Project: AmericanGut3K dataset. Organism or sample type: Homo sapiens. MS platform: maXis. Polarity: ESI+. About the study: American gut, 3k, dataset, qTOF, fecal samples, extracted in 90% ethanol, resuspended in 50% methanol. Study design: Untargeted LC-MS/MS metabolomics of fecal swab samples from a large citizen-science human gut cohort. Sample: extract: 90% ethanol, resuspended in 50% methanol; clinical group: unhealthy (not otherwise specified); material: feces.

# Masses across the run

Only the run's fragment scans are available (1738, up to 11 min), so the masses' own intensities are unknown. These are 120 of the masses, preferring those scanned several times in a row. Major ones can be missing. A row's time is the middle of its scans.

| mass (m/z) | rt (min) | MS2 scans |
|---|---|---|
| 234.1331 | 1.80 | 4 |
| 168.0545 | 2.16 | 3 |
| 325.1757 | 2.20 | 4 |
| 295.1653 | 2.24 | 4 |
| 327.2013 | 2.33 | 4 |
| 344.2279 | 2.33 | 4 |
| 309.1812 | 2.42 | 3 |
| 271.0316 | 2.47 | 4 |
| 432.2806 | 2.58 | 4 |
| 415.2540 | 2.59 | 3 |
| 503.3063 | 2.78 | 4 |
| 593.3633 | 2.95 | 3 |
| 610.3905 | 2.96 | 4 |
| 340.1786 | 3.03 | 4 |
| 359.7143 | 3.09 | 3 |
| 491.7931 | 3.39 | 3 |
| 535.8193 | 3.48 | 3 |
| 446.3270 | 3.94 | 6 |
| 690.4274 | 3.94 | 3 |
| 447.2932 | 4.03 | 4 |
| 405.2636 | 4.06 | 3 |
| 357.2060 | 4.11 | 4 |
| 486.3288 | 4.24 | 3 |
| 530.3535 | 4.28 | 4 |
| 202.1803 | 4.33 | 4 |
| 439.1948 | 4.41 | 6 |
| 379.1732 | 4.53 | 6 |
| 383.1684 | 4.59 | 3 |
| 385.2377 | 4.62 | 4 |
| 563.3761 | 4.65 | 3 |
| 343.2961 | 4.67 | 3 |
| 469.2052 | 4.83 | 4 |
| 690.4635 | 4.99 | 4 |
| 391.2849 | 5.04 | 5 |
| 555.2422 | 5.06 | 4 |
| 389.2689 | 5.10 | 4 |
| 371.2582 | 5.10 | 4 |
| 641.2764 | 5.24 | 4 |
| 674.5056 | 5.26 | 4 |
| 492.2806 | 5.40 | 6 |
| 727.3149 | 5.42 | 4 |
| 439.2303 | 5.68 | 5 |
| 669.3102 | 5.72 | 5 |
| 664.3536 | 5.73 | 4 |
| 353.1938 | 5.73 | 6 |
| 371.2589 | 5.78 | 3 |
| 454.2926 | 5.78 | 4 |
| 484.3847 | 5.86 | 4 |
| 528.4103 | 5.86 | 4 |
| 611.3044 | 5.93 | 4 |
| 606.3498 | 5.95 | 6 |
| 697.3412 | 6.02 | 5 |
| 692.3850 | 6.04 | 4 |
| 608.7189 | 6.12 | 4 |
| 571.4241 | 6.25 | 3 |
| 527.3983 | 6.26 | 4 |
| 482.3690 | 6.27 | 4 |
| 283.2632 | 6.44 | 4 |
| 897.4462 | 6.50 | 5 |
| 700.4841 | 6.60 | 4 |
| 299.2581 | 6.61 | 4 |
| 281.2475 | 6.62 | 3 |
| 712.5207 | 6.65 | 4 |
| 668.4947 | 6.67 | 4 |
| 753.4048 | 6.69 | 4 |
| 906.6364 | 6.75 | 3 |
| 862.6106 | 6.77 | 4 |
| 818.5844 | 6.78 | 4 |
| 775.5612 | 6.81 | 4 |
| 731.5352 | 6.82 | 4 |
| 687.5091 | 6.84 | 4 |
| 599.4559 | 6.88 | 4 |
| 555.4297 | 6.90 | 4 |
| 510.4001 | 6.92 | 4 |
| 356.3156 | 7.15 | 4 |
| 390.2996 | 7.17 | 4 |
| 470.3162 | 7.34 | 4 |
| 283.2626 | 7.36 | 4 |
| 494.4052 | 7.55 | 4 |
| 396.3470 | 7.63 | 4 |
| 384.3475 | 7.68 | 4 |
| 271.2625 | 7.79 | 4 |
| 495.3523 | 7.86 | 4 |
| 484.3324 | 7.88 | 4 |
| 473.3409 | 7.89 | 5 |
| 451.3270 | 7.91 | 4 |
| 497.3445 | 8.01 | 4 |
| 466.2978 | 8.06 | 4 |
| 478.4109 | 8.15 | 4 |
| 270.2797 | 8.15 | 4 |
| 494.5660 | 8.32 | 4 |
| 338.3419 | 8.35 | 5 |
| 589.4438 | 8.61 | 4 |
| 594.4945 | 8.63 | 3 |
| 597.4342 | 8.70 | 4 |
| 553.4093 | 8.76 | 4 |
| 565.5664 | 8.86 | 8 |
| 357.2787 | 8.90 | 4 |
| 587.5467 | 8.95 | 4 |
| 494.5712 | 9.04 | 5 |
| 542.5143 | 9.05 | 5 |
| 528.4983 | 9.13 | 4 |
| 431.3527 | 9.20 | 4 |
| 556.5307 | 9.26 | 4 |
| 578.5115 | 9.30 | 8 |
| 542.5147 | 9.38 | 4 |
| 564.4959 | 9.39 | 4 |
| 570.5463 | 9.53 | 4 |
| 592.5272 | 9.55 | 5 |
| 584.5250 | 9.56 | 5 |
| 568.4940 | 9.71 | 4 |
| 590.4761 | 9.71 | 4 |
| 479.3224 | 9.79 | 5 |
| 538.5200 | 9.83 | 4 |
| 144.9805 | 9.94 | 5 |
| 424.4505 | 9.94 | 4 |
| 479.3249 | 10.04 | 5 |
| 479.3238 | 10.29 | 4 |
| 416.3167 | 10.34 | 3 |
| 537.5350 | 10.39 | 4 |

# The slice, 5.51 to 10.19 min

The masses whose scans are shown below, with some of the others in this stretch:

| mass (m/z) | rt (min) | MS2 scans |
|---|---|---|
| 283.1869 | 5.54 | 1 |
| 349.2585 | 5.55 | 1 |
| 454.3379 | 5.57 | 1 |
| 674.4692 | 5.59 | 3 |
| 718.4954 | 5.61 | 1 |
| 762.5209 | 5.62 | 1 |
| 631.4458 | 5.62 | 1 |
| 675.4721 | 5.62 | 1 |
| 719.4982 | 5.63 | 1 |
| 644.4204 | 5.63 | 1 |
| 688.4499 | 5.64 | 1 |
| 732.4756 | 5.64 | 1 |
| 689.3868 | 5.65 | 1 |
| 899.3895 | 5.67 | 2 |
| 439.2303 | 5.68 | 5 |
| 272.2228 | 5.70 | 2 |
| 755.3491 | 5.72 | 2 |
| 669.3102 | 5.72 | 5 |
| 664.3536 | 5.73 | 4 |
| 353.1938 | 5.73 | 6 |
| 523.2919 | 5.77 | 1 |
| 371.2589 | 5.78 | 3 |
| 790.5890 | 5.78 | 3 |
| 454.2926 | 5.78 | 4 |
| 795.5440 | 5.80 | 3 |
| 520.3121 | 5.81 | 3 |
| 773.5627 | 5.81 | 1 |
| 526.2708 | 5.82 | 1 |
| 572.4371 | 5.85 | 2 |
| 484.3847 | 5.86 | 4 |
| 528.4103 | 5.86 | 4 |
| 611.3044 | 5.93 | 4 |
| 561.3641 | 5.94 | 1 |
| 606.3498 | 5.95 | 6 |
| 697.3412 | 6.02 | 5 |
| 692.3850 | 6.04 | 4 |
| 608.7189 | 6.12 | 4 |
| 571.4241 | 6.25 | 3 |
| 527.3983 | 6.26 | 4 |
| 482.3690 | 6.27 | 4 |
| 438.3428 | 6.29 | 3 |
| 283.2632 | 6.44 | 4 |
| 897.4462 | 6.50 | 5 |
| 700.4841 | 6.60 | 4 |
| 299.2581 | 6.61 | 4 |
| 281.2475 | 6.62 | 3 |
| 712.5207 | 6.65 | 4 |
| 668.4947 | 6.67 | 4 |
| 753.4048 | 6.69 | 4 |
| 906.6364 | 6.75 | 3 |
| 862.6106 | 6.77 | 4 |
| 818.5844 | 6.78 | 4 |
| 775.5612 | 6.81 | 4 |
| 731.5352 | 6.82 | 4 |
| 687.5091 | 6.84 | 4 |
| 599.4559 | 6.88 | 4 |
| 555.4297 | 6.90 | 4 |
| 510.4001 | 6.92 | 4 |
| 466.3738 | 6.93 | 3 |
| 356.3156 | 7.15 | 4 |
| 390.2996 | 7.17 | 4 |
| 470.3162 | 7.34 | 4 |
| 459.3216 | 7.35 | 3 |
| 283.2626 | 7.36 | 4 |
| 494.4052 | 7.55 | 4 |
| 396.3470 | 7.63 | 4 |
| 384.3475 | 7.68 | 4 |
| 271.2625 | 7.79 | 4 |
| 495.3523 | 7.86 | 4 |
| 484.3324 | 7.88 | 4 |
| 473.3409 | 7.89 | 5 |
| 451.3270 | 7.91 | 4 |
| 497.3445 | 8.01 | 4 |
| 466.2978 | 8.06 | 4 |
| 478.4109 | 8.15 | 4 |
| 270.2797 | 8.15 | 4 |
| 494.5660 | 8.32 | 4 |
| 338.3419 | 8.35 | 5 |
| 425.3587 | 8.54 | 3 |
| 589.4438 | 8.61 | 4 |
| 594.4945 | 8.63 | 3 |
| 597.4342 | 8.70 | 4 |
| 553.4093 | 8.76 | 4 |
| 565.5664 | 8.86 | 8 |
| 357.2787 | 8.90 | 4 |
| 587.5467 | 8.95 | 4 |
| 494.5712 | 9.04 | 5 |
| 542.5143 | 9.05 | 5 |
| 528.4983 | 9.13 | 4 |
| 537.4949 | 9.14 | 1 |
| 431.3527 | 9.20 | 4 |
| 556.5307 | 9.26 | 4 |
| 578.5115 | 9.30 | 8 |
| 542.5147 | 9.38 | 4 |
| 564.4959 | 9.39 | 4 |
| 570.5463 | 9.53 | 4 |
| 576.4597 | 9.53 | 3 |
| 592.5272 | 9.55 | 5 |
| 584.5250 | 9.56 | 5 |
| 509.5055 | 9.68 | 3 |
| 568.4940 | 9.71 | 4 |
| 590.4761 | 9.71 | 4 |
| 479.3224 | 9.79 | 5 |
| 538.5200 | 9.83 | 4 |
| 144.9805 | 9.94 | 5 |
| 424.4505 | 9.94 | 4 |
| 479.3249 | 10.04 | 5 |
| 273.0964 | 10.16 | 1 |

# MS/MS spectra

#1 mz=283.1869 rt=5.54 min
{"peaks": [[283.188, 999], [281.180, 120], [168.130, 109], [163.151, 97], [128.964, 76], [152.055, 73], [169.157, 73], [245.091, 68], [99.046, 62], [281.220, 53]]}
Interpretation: Best ion formula, uncertain: C14H28NaO4+. A better scan would help confirm this.

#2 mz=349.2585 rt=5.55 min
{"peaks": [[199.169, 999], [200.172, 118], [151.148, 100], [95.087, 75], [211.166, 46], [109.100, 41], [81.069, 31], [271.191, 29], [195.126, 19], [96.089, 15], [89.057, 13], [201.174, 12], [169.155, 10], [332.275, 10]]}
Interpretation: [M+H]+ of C18H36O6, probably 2-[2-[2-(2-hydroxyethoxy)ethoxy]ethoxy]ethyl decanoate, CCCCCCCCCC(=O)OCCOCCOCCOCCO. (p = 0.71).
Fragment ions: 199.169 C12H23O2+ (loss of C6H14O4) | 151.148 C11H19+ | 109.100 C8H13+
Chance of each structure for C18H36O6 [M+H]+: 2-[2-[2-(2-hydroxyethoxy)ethoxy]ethoxy]ethyl decanoate, CCCCCCCCCC(=O)OCCOCCOCCOCCO (0.71) | none of these (0.29)

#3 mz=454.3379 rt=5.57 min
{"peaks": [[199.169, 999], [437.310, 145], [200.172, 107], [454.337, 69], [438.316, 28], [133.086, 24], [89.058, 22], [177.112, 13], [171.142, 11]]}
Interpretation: [M+NH4]+ of C22H44O8, probably CCCCCCCCCC(=O)OCCOCCOCCOCCOCCOCCO. (p = 0.77).
Fragment ions: 454.337 C22H48NO8+ precursor | 437.310 C22H45O8+ (loss of NH3) | 199.169 C12H23O2+
Chance of each structure for C22H44O8 [M+NH4]+: CCCCCCCCCC(=O)OCCOCCOCCOCCOCCOCCO (0.77) | none of these (0.23)

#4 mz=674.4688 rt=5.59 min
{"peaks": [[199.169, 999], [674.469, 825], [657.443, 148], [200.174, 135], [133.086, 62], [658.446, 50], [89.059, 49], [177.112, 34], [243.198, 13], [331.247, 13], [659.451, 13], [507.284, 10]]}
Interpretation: [M+NH4]+ of C32H64O13, probably CCCCCCCCCC(=O)OCCOCCOCCOCCOCCOCCOCCOCCOCCOCCOCCO. (p = 0.76).
Fragment ions: 674.469 C32H68NO13+ precursor | 657.443 C32H65O13+ (loss of NH3) | 199.169 C12H23O2+ | 89.059 C4H9O2+
Chance of each structure for C32H64O13 [M+NH4]+: CCCCCCCCCC(=O)OCCOCCOCCOCCOCCOCCOCCOCCOCCOCCOCCO (0.76) | none of these (0.24)

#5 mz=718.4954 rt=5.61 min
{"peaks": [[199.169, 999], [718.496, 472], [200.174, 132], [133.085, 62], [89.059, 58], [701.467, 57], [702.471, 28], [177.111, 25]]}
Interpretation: Tentatively CCCCCCCCCC(=O)OCCOCCOCCOCCOCCOCCOCCOCCOCCOCCOCCOCCO (C34H68O14, [M+NH4]+). (p = 0.63).
Fragment ions: 718.496 C34H72NO14+ precursor | 701.467 C34H69O14+ (loss of NH3) | 199.169 C12H23O2+ | 89.059 C4H9O2+
Chance of each structure for C34H68O14 [M+NH4]+: CCCCCCCCCC(=O)OCCOCCOCCOCCOCCOCCOCCOCCOCCOCCOCCOCCO (0.63) | none of these (0.37)

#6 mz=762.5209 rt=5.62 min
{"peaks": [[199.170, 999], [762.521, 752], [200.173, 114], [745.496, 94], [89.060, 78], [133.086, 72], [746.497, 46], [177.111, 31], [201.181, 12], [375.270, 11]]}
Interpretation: [M+NH4]+ of C36H72O15, probably CCCCCCCCCC(=O)OCCOCCOCCOCCOCCOCCOCCOCCOCCOCCOCCOCCOCCO. (p = 0.73).
Fragment ions: 762.521 C36H76NO15+ precursor | 745.496 C36H73O15+ (loss of NH3) | 199.170 C12H23O2+ | 89.060 C4H9O2+
Chance of each structure for C36H72O15 [M+NH4]+: CCCCCCCCCC(=O)OCCOCCOCCOCCOCCOCCOCCOCCOCCOCCOCCOCCOCCO (0.73) | none of these (0.27)

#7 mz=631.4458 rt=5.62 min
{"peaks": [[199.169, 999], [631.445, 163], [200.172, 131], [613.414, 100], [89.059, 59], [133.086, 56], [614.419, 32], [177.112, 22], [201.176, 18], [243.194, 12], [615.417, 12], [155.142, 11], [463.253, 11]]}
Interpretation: Low-mass fragments fit 89.059 C4H9O2+. Tentative formulas, best first: C40H59N2O4+, score 0.24. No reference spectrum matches.

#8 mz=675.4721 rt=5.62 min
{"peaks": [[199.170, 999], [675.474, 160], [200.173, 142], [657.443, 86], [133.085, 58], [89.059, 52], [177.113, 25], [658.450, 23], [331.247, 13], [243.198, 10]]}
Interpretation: [M+NH4]+ of C32H64O13, probably CCCCCCCCCC(=O)OCCOCCOCCOCCOCCOCCOCCOCCOCCOCCOCCO. The selected precursor is its M+1 isotope peak. (p = 0.70)

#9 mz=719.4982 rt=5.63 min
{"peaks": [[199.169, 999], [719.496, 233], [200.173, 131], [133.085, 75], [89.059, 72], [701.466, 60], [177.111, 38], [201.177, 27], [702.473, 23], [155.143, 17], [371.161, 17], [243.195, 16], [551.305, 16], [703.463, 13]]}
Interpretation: Tentatively CCCCCCCCCC(=O)OCCOCCOCCOCCOCCOCCOCCOCCOCCOCCOCCOCCO (C34H68O14, [M+NH4]+). The selected precursor is its M+1 isotope peak. (p = 0.56)

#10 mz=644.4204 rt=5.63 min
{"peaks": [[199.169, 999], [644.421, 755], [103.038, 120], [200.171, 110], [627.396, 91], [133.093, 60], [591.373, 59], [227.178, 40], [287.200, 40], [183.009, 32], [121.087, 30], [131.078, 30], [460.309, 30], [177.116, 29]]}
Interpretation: [M+NH4]+ of C30H58O13, probably CCCCCCCCCC(=O)OCCOCCOCCOCCOCCOCCOCCOCCOCCOCC(=O)O. (p = 0.72).
Fragment ions: 644.421 C30H62NO13+ precursor | 627.396 C30H59O13+ (loss of NH3) | 591.373 C30H55O11+ (loss of 2 H2O + NH3) | 199.169 C12H23O2+ | 103.038 C4H7O3+
Chance of each structure for C30H58O13 [M+NH4]+: CCCCCCCCCC(=O)OCCOCCOCCOCCOCCOCCOCCOCCOCCOCC(=O)O (0.72) | none of these (0.28)

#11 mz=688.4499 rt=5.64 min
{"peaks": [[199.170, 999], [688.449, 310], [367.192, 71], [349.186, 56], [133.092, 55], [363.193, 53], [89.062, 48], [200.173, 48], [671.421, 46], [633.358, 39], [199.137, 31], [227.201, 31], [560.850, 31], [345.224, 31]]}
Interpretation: Best ion formula, uncertain: C32H66NO14+. A better scan would help confirm this. (p = 0.78).
Fragment ions: 688.449 C32H66NO14+ precursor | 671.421 C32H63O14+ (loss of NH3) | 367.192 C23H27O4+ | 363.193 C24H27O3+ | 349.186 C16H29O8+ | 199.170 C12H23O2+

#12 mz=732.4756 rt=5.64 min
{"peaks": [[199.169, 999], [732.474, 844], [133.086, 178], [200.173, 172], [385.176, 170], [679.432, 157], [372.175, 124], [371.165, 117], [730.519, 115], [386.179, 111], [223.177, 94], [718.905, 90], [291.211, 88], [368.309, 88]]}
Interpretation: Ion C34H70NO15+, likely [M+NH4]+ of C34H66O15; structure open. A better scan would help confirm this. (p = 0.91).
Fragment ions: 732.474 C34H70NO15+ precursor | 386.179 C18H28NO8+ | 371.165 C25H23O3+ | 291.211 C22H27+ | 199.169 C12H23O2+
Chance of each structure for C34H66O15 [M+NH4]+: CCCCCCCCCC(=O)OCCOCCOCCOCCOCCOCCOCCOCCOCCOCCOCCOCC(=O)O (0.46) | CCCCCCCCCC(=O)OCCOC(=O)COCCOCCOCCOCCOCCOCCOCCOCCOCCOCCO (in silico) (0.03) | none of these (0.51)

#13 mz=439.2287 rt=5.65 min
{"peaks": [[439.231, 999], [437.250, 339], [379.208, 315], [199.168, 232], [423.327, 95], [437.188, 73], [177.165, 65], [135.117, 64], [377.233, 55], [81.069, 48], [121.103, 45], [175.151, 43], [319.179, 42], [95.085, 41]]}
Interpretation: Best ion formula, uncertain: C21H36NaO8+. A better scan would help confirm this.

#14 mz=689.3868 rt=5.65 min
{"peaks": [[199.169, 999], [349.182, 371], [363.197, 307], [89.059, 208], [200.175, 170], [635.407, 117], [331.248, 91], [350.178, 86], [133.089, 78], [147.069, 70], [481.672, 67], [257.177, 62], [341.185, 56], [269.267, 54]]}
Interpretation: Best ion formula, uncertain: C36H58NaO11+. (p = 0.60).
Fragment ions: 349.182 C14H30NaO8+ | 331.248 C18H35O5+ | 199.169 C12H23O2+ | 89.059 C4H9O2+

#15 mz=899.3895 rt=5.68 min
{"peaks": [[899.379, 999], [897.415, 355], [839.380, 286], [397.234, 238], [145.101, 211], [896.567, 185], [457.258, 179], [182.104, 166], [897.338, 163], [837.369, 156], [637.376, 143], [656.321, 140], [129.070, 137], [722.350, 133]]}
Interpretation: Best ion formula, uncertain: C41H64NaO20+. A better scan would help confirm this.

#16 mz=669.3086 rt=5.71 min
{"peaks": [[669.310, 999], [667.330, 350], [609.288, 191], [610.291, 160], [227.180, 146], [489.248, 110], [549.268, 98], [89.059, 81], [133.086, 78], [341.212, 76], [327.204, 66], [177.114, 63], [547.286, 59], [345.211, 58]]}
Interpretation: Best ion formula, uncertain: C31H50NaO14+. (p = 0.58).
Fragment ions: 669.310 C31H50NaO14+ precursor | 609.288 C29H46NaO12+ (loss of C2H4O2) | 489.248 C25H38NaO8+ (loss of C6H12O6) | 341.212 C22H29O3+ | 227.180 C17H23+ | 89.059 C4H9O2+

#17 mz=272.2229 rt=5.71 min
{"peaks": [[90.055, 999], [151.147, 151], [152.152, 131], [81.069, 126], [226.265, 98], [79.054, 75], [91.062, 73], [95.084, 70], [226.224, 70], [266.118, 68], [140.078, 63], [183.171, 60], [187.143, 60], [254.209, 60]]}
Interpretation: Ion C15H30NO3+, likely [M+H]+ of C15H29NO3; structure open. A better scan would help confirm this. (p = 0.80).
Fragment ions: 90.055 C3H8NO2+ (loss of C12H22O) | 81.069 C6H9+ (loss of C9H21NO3) | 79.054 C6H7+

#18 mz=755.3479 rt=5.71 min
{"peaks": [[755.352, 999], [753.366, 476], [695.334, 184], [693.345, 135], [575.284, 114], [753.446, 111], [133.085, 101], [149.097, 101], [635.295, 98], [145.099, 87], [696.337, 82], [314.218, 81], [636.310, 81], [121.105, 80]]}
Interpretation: Neutral losses: C6H12O6 to 575.284. Low-mass fragments fit 149.097 C10H13O+. No confident formula. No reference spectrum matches.

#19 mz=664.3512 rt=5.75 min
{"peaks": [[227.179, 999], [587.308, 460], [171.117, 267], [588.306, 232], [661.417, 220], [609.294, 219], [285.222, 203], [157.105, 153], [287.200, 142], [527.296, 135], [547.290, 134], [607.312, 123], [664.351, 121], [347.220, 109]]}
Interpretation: Best ion formula, uncertain: C31H54NO14+. This ion alone may not settle the call. (p = 0.76).
Fragment ions: 664.351 C31H54NO14+ precursor | 587.308 C29H47O12+ (loss of C2H7NO2) | 547.290 C30H43O9+ | 347.220 C21H31O4+ | 287.200 C19H27O2+ | 285.222 C20H29O+ | 227.179 C17H23+ | 171.117 C13H15+

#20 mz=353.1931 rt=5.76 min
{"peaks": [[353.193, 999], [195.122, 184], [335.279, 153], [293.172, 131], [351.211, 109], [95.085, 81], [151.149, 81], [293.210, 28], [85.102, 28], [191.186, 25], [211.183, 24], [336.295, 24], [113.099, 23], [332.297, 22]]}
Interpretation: Best ion formula, uncertain: C17H30NaO6+.

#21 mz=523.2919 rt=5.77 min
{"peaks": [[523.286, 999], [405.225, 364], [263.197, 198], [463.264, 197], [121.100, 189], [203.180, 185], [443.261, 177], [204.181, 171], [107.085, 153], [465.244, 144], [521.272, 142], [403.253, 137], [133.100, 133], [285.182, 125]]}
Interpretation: Low-mass fragments fit 121.100 C9H13+, 107.085 C8H11+. No confident formula. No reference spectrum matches.

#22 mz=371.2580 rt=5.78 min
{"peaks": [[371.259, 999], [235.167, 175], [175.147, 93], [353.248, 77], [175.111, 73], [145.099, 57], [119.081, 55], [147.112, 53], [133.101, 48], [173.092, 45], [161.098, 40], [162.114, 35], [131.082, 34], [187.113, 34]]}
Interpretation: Composition C24H35O3+; not identified further. A better scan would help confirm this.

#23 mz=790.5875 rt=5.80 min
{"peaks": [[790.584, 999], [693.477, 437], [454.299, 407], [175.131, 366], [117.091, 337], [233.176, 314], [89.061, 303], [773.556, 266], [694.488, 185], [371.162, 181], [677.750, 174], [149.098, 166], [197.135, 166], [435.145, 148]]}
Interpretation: Best ion formula, uncertain: C39H84NO14+. A better scan would help confirm this.

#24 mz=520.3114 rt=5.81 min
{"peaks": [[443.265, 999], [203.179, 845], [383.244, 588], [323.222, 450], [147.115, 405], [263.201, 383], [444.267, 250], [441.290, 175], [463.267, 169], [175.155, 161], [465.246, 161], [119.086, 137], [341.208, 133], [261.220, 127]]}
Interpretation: Composition C25H46NO10+; not identified further. A better scan would help confirm this. (p = 0.92).
Fragment ions: 443.265 C23H39O8+ (loss of C2H7NO2) | 383.244 C21H35O6+ (loss of C4H11NO4) | 323.222 C19H31O4+ (loss of C6H15NO6) | 263.201 C17H27O2+ | 261.220 C18H29O+ | 203.179 C15H23+ | 119.086 C9H11+

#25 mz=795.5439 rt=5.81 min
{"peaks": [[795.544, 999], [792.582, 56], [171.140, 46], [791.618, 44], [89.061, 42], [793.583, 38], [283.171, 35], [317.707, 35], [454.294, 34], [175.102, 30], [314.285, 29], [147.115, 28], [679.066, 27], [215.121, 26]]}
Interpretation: Best ion formula, uncertain: C39H80NaO14+. This ion alone may not settle the call.

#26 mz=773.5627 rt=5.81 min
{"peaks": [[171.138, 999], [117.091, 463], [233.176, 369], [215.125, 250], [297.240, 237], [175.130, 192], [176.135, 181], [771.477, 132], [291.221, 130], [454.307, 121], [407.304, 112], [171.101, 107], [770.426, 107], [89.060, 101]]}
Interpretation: Tentatively CC(O)COC(C)COC(C)COC(C)COC(C)COC(C)COC(C)COC(C)COC(C)COC(C)COC(C)COC(C)COC(C)CO (C39H80O14, [M+H]+). A better scan would help confirm this. (p = 0.66).
Fragment ions: 233.176 C12H25O4+ | 171.138 C10H19O2+ | 171.101 C9H15O3+ | 117.091 C6H13O2+ | 89.060 C4H9O2+
Chance of each structure for C39H80O14 [M+H]+: CC(O)COC(C)COC(C)COC(C)COC(C)COC(C)COC(C)COC(C)COC(C)COC(C)COC(C)COC(C)COC(C)CO (0.66) | none of these (0.34)

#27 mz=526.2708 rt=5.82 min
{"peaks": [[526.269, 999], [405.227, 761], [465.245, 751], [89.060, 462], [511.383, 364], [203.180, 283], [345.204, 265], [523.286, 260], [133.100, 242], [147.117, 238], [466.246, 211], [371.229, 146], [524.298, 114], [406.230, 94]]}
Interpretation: Low-mass fragments fit 147.117 C11H15+, 89.060 C4H9O2+. Possible markers: 89.060 (polyethylene glycol unit). No confident formula. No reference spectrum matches.

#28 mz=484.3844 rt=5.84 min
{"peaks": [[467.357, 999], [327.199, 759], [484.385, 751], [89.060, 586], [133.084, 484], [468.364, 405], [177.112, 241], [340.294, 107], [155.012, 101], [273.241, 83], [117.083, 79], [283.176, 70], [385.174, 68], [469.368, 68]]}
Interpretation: Tentatively CCCCCCCCCCOCCOCCOCCOCCOCCOCCOCCO or a related isomer (C24H50O8, [M+NH4]+). (p = 0.56). Likely class: Organooxygen compounds.
Fragment ions: 484.385 C24H54NO8+ precursor | 467.357 C24H51O8+ (loss of NH3) | 327.199 C14H31O8+ (loss of C10H23N) | 283.176 C12H27O7+ | 177.112 C8H17O4+ | 89.060 C4H9O2+

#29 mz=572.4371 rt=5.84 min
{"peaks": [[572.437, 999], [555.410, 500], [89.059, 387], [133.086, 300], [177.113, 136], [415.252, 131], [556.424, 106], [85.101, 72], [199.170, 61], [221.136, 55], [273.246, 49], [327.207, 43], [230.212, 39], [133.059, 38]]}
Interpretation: Tentatively CCCCCCCCCCOCCOCCOCCOCCOCCOCCOCCOCCOCCO or a related isomer (C28H58O10, [M+NH4]+). (p = 0.52). Likely class: Organooxygen compounds.
Fragment ions: 572.437 C28H62NO10+ precursor | 555.410 C28H59O10+ (loss of NH3) | 415.252 C18H39O10+ (loss of C10H23N) | 230.212 C13H28NO2+ | 199.170 C12H23O2+ | 177.113 C8H17O4+ | 89.059 C4H9O2+ | 85.101 C6H13+

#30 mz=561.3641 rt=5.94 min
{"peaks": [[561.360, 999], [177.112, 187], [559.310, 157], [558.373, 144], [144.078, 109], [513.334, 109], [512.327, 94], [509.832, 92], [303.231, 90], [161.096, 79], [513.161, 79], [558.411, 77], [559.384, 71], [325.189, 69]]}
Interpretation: Best ion formula, uncertain: C27H54NaO10+. This ion alone may not settle the call.

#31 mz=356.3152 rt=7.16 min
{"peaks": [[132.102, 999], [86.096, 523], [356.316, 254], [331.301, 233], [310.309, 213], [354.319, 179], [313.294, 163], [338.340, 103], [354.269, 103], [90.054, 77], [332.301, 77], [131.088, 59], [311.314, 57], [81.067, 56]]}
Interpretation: Composition C21H42NO3+; not identified further. A better scan would help confirm this. (p = 0.97).
Fragment ions: 356.316 C21H42NO3+ precursor | 310.309 C20H40NO+ (loss of CH2O2) | 132.102 C6H14NO2+ | 90.054 C3H8NO2+ | 86.096 C5H12N+
Chance of each structure for C21H41NO3 [M+H]+: 3-methyl-2-(pentadecanoylamino)pentanoic acid, CCCCCCCCCCCCCCC(=O)NC(C(=O)O)C(C)CC (0.06) | none of these (0.94)

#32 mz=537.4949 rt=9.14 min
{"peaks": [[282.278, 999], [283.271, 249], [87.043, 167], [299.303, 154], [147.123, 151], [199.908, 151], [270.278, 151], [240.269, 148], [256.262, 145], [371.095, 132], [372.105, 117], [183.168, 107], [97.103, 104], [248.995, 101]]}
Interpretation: Low-mass fragments fit 147.123 C5H15N4O+, 87.043 C4H7O2+. No confident formula. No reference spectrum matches.

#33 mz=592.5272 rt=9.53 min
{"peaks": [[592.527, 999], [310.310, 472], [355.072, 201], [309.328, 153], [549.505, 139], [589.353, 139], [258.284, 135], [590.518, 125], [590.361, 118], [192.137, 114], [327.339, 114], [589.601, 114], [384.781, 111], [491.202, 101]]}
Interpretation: Composition C35H71NNaO4+; not identified further. This ion alone may not settle the call.

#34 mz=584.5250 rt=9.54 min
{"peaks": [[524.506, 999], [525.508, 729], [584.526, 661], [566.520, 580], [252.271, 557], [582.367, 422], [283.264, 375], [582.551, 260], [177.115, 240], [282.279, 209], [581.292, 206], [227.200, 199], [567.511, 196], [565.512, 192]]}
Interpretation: A weak lead: Cer 35:1;O4, C35H69NO5, [M+H]+.

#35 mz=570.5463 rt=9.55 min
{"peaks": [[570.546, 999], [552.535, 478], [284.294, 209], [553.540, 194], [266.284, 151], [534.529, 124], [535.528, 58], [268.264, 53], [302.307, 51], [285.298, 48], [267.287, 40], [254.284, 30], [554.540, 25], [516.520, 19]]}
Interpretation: A weak lead: Cer 35:0;O3, C35H71NO4, [M+H]+. (p = 0.52).
Fragment ions: 570.546 C35H72NO4+ precursor | 552.535 C35H70NO3+ (loss of H2O) | 302.307 C18H40NO2+ | 284.294 C18H38NO+ | 268.264 C17H34NO+ | 266.284 C18H36N+ | 254.284 C17H36N+

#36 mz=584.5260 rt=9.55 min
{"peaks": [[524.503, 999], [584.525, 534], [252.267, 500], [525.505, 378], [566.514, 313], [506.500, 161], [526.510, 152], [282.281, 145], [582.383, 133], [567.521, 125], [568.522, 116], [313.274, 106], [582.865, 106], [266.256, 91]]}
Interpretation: Best ion formula, uncertain: C35H70NO5+. (p = 0.89).
Fragment ions: 584.525 C35H70NO5+ precursor | 566.514 C35H68NO4+ (loss of H2O) | 524.503 C33H66NO3+ (loss of C2H4O2) | 313.274 C19H37O3+ | 252.267 C17H34N+

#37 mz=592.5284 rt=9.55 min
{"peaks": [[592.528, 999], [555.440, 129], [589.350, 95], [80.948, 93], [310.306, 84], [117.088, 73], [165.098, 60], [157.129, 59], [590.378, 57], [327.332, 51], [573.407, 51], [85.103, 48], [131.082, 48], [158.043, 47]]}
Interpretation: Comes out with scan 35, and together they fit one molecule, C35H71NO4, as [M+H]+ there and [M+Na]+ here. Without that clue: Best ion formula, uncertain: C37H70NO4+. A better scan would help confirm this.

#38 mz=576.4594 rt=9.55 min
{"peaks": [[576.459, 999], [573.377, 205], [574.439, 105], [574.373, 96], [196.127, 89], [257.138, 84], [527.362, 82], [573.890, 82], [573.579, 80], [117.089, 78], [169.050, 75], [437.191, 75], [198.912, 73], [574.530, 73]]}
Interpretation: Best ion formula, uncertain: C33H63NNaO5+. This ion alone may not settle the call.

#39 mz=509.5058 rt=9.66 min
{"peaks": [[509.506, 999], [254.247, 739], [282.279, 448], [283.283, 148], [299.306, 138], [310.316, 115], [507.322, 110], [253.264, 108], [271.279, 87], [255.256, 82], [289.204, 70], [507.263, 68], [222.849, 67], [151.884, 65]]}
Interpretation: Best ion formula, uncertain: C32H65N2O2+. A better scan would help confirm this. (p = 0.77).
Fragment ions: 509.506 C32H65N2O2+ precursor | 299.306 C18H39N2O+ | 282.279 C18H36NO+ | 254.247 C16H32NO+ | 253.264 C16H33N2+
Chance of each structure for C32H64N2O2 [M+H]+: N-[2-(tetradecanoylamino)ethyl]hexadecanamide, CCCCCCCCCCCCCCCC(=O)NCCNC(=O)CCCCCCCCCCCCC (0.09) | N-[4-(tetradecanoylamino)butyl]tetradecanamide, CCCCCCCCCCCCCC(=O)NCCCCNC(=O)CCCCCCCCCCCCC (0.03) | none of these (0.88)

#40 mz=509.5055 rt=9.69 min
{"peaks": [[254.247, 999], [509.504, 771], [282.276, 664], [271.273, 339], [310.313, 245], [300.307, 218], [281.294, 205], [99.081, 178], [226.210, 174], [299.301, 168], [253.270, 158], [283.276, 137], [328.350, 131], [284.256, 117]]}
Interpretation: Best ion formula, uncertain: C32H65N2O2+. A better scan would help confirm this.

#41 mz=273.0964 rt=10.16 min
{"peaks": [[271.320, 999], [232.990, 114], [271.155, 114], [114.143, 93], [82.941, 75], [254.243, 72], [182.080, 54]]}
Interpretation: Best ion formula, uncertain: C12H17O7+. Some main peaks are unassigned, so the spectrum may be mixed.

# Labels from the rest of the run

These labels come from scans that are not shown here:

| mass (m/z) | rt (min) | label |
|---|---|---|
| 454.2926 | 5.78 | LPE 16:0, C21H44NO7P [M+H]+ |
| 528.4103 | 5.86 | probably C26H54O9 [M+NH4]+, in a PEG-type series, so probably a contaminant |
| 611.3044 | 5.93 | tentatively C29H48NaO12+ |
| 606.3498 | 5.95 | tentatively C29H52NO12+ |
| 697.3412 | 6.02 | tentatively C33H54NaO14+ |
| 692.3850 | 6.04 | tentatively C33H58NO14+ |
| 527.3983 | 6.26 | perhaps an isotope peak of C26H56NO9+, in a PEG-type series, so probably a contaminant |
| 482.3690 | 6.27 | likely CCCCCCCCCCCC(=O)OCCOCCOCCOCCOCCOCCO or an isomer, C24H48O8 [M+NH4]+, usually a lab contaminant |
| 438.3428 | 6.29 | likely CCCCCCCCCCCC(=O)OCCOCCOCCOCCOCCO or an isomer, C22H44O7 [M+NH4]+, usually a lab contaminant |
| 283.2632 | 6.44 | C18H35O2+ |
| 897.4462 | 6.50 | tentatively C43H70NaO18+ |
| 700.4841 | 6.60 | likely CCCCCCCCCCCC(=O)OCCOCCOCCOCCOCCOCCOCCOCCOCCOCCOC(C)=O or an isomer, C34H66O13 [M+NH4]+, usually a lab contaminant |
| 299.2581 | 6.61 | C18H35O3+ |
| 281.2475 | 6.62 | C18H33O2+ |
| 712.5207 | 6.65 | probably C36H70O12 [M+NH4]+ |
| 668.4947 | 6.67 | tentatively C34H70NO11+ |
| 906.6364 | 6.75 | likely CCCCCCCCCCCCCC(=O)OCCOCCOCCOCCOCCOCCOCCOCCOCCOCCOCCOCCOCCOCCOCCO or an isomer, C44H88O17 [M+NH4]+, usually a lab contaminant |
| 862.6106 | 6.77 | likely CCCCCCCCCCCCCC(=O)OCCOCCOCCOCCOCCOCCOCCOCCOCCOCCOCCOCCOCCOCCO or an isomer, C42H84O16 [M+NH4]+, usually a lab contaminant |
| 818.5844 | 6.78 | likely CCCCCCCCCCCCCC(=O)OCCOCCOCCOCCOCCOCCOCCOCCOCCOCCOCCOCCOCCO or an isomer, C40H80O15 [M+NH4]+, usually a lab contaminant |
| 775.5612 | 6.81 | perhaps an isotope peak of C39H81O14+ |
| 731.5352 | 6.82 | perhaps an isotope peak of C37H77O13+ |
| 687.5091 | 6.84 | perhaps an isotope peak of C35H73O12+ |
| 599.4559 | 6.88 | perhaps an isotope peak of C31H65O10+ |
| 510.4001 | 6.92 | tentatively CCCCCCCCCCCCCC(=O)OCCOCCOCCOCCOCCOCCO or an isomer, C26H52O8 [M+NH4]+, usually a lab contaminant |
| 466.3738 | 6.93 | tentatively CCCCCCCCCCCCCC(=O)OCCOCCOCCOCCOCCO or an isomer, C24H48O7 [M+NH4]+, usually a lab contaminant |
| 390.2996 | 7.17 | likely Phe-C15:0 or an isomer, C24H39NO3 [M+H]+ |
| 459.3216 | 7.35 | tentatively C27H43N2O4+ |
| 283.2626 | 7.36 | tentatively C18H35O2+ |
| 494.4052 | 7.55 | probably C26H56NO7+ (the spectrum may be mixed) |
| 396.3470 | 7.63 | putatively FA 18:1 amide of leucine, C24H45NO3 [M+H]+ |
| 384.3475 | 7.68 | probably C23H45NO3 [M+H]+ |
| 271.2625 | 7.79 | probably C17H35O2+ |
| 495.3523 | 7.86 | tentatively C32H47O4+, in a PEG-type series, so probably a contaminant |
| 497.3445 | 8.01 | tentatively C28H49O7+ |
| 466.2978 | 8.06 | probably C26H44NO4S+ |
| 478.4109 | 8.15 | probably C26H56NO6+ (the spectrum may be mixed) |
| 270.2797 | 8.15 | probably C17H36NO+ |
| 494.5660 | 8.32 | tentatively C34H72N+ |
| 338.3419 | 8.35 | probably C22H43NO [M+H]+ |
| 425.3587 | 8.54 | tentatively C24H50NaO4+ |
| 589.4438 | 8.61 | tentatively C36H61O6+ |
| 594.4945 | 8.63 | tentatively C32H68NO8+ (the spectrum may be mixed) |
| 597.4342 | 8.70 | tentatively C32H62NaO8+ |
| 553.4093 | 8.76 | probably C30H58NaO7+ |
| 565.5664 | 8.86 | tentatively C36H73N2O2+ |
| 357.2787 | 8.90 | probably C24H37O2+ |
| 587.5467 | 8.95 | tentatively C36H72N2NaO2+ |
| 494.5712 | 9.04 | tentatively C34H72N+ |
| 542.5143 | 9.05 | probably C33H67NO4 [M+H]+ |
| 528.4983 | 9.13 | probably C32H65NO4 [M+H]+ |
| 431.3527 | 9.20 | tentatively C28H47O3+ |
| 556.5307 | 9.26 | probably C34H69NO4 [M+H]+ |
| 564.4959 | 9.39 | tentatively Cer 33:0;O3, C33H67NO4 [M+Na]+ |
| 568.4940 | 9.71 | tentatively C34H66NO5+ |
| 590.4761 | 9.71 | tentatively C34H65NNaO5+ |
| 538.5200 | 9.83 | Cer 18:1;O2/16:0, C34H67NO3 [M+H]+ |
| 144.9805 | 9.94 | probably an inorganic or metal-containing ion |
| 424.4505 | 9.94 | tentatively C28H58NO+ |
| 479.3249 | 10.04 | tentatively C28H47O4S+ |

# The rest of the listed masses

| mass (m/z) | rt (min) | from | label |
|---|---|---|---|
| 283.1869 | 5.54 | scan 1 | tentatively C14H28NaO4+ |
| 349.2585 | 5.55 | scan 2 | likely 2-[2-[2-(2-hydroxyethoxy)ethoxy]ethoxy]ethyl decanoate, C18H36O6 [M+H]+, usually a lab contaminant |
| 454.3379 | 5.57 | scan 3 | likely CCCCCCCCCC(=O)OCCOCCOCCOCCOCCOCCO, C22H44O8 [M+NH4]+, usually a lab contaminant |
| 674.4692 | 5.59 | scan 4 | likely CCCCCCCCCC(=O)OCCOCCOCCOCCOCCOCCOCCOCCOCCOCCOCCO, C32H64O13 [M+NH4]+, usually a lab contaminant |
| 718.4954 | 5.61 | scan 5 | tentatively CCCCCCCCCC(=O)OCCOCCOCCOCCOCCOCCOCCOCCOCCOCCOCCOCCO, C34H68O14 [M+NH4]+, usually a lab contaminant |
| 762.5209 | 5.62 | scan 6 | likely CCCCCCCCCC(=O)OCCOCCOCCOCCOCCOCCOCCOCCOCCOCCOCCOCCOCCO, C36H72O15 [M+NH4]+, usually a lab contaminant |
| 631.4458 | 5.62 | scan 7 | not assigned |
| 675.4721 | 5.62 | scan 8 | perhaps an isotope peak of C32H68NO13+ |
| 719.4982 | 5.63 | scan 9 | perhaps an isotope peak of C34H72NO14+ |
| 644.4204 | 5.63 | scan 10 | likely CCCCCCCCCC(=O)OCCOCCOCCOCCOCCOCCOCCOCCOCCOCC(=O)O, C30H58O13 [M+NH4]+, usually a lab contaminant |
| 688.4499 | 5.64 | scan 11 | tentatively C32H66NO14+ |
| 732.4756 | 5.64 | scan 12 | probably C34H66O15 [M+NH4]+ |
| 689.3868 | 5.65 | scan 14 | tentatively C36H58NaO11+ |
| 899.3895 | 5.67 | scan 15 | tentatively C41H64NaO20+ |
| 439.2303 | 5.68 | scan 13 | tentatively C21H36NaO8+ |
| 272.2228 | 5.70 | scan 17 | probably C15H29NO3 [M+H]+ |
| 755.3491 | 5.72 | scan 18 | not assigned |
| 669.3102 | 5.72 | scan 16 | tentatively C31H50NaO14+ |
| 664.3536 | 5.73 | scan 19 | tentatively C31H54NO14+ |
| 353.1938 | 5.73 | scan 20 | tentatively C17H30NaO6+ |
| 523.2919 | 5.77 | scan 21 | not assigned |
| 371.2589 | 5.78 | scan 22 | probably C24H35O3+ |
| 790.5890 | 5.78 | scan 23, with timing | probably [M+NH4]+ of the molecule that gives 773.5627 (C39H80O14), usually a lab contaminant |
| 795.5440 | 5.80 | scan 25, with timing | probably [M+Na]+ of the molecule that gives 773.5627 (C39H80O14), usually a lab contaminant |
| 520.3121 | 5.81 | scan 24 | probably C25H46NO10+ |
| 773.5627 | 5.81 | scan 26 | tentatively CC(O)COC(C)COC(C)COC(C)COC(C)COC(C)COC(C)COC(C)COC(C)COC(C)COC(C)COC(C)COC(C)CO, C39H80O14 [M+H]+, usually a lab contaminant |
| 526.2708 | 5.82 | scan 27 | not assigned |
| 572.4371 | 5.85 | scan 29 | tentatively CCCCCCCCCCOCCOCCOCCOCCOCCOCCOCCOCCOCCO or an isomer, C28H58O10 [M+NH4]+, usually a lab contaminant |
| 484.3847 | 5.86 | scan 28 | tentatively CCCCCCCCCCOCCOCCOCCOCCOCCOCCOCCO or an isomer, C24H50O8 [M+NH4]+, usually a lab contaminant |
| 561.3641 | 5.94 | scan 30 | tentatively C27H54NaO10+ |
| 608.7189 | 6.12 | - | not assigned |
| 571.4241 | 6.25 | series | probably a PEG-type polymer or detergent, one of a series 44.026 Da apart in neutral mass |
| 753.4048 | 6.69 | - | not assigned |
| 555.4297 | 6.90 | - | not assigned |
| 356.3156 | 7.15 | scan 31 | probably C21H42NO3+ |
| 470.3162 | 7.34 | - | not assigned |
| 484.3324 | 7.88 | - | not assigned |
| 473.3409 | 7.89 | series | probably a PEG-type polymer or detergent, one of a series 44.026 Da apart in neutral mass |
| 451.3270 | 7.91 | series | probably a PEG-type polymer or detergent, one of a series 44.026 Da apart in neutral mass |
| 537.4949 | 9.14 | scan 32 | not assigned |
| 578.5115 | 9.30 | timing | probably [M+Na]+ of the molecule that gives 556.5307 (C34H69NO4) |
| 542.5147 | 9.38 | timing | probably [M+H]+ of the molecule that gives 564.4959 (tentatively Cer 33:0;O3) |
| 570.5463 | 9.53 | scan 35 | tentatively Cer 35:0;O3, C35H71NO4 [M+H]+ |
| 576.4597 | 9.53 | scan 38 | tentatively C33H63NNaO5+ |
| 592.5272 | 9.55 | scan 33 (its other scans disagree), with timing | probably [M+Na]+ of the molecule that gives 570.5463 (tentatively Cer 35:0;O3) |
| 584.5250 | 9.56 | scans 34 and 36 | tentatively Cer 35:1;O4, C35H69NO5 [M+H]+ |
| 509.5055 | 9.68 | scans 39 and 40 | tentatively C32H65N2O2+ |
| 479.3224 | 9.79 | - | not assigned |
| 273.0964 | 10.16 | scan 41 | tentatively C12H17O7+ (the spectrum may be mixed) |

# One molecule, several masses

- At 5.81 min, 3 masses probably come from one molecule, tentatively CC(O)COC(C)COC(C)COC(C)COC(C)COC(C)COC(C)COC(C)COC(C)COC(C)COC(C)COC(C)COC(C)CO (C39H80O14), usually a lab contaminant: 773.5627 [M+H]+, 795.5440 [M+Na]+ and 790.5890 [M+NH4]+.
- At 9.26 min, 2 masses probably come from one molecule, C34H69NO4: 556.5307 [M+H]+ and 578.5115 [M+Na]+.
- At 9.39 min, 2 masses probably come from one molecule, tentatively Cer 33:0;O3 (C33H67NO4): 564.4959 [M+Na]+ and 542.5147 [M+H]+.
- At 9.53 min, 2 masses probably come from one molecule, tentatively Cer 35:0;O3 (C35H71NO4): 570.5463 [M+H]+ and 592.5272 [M+Na]+.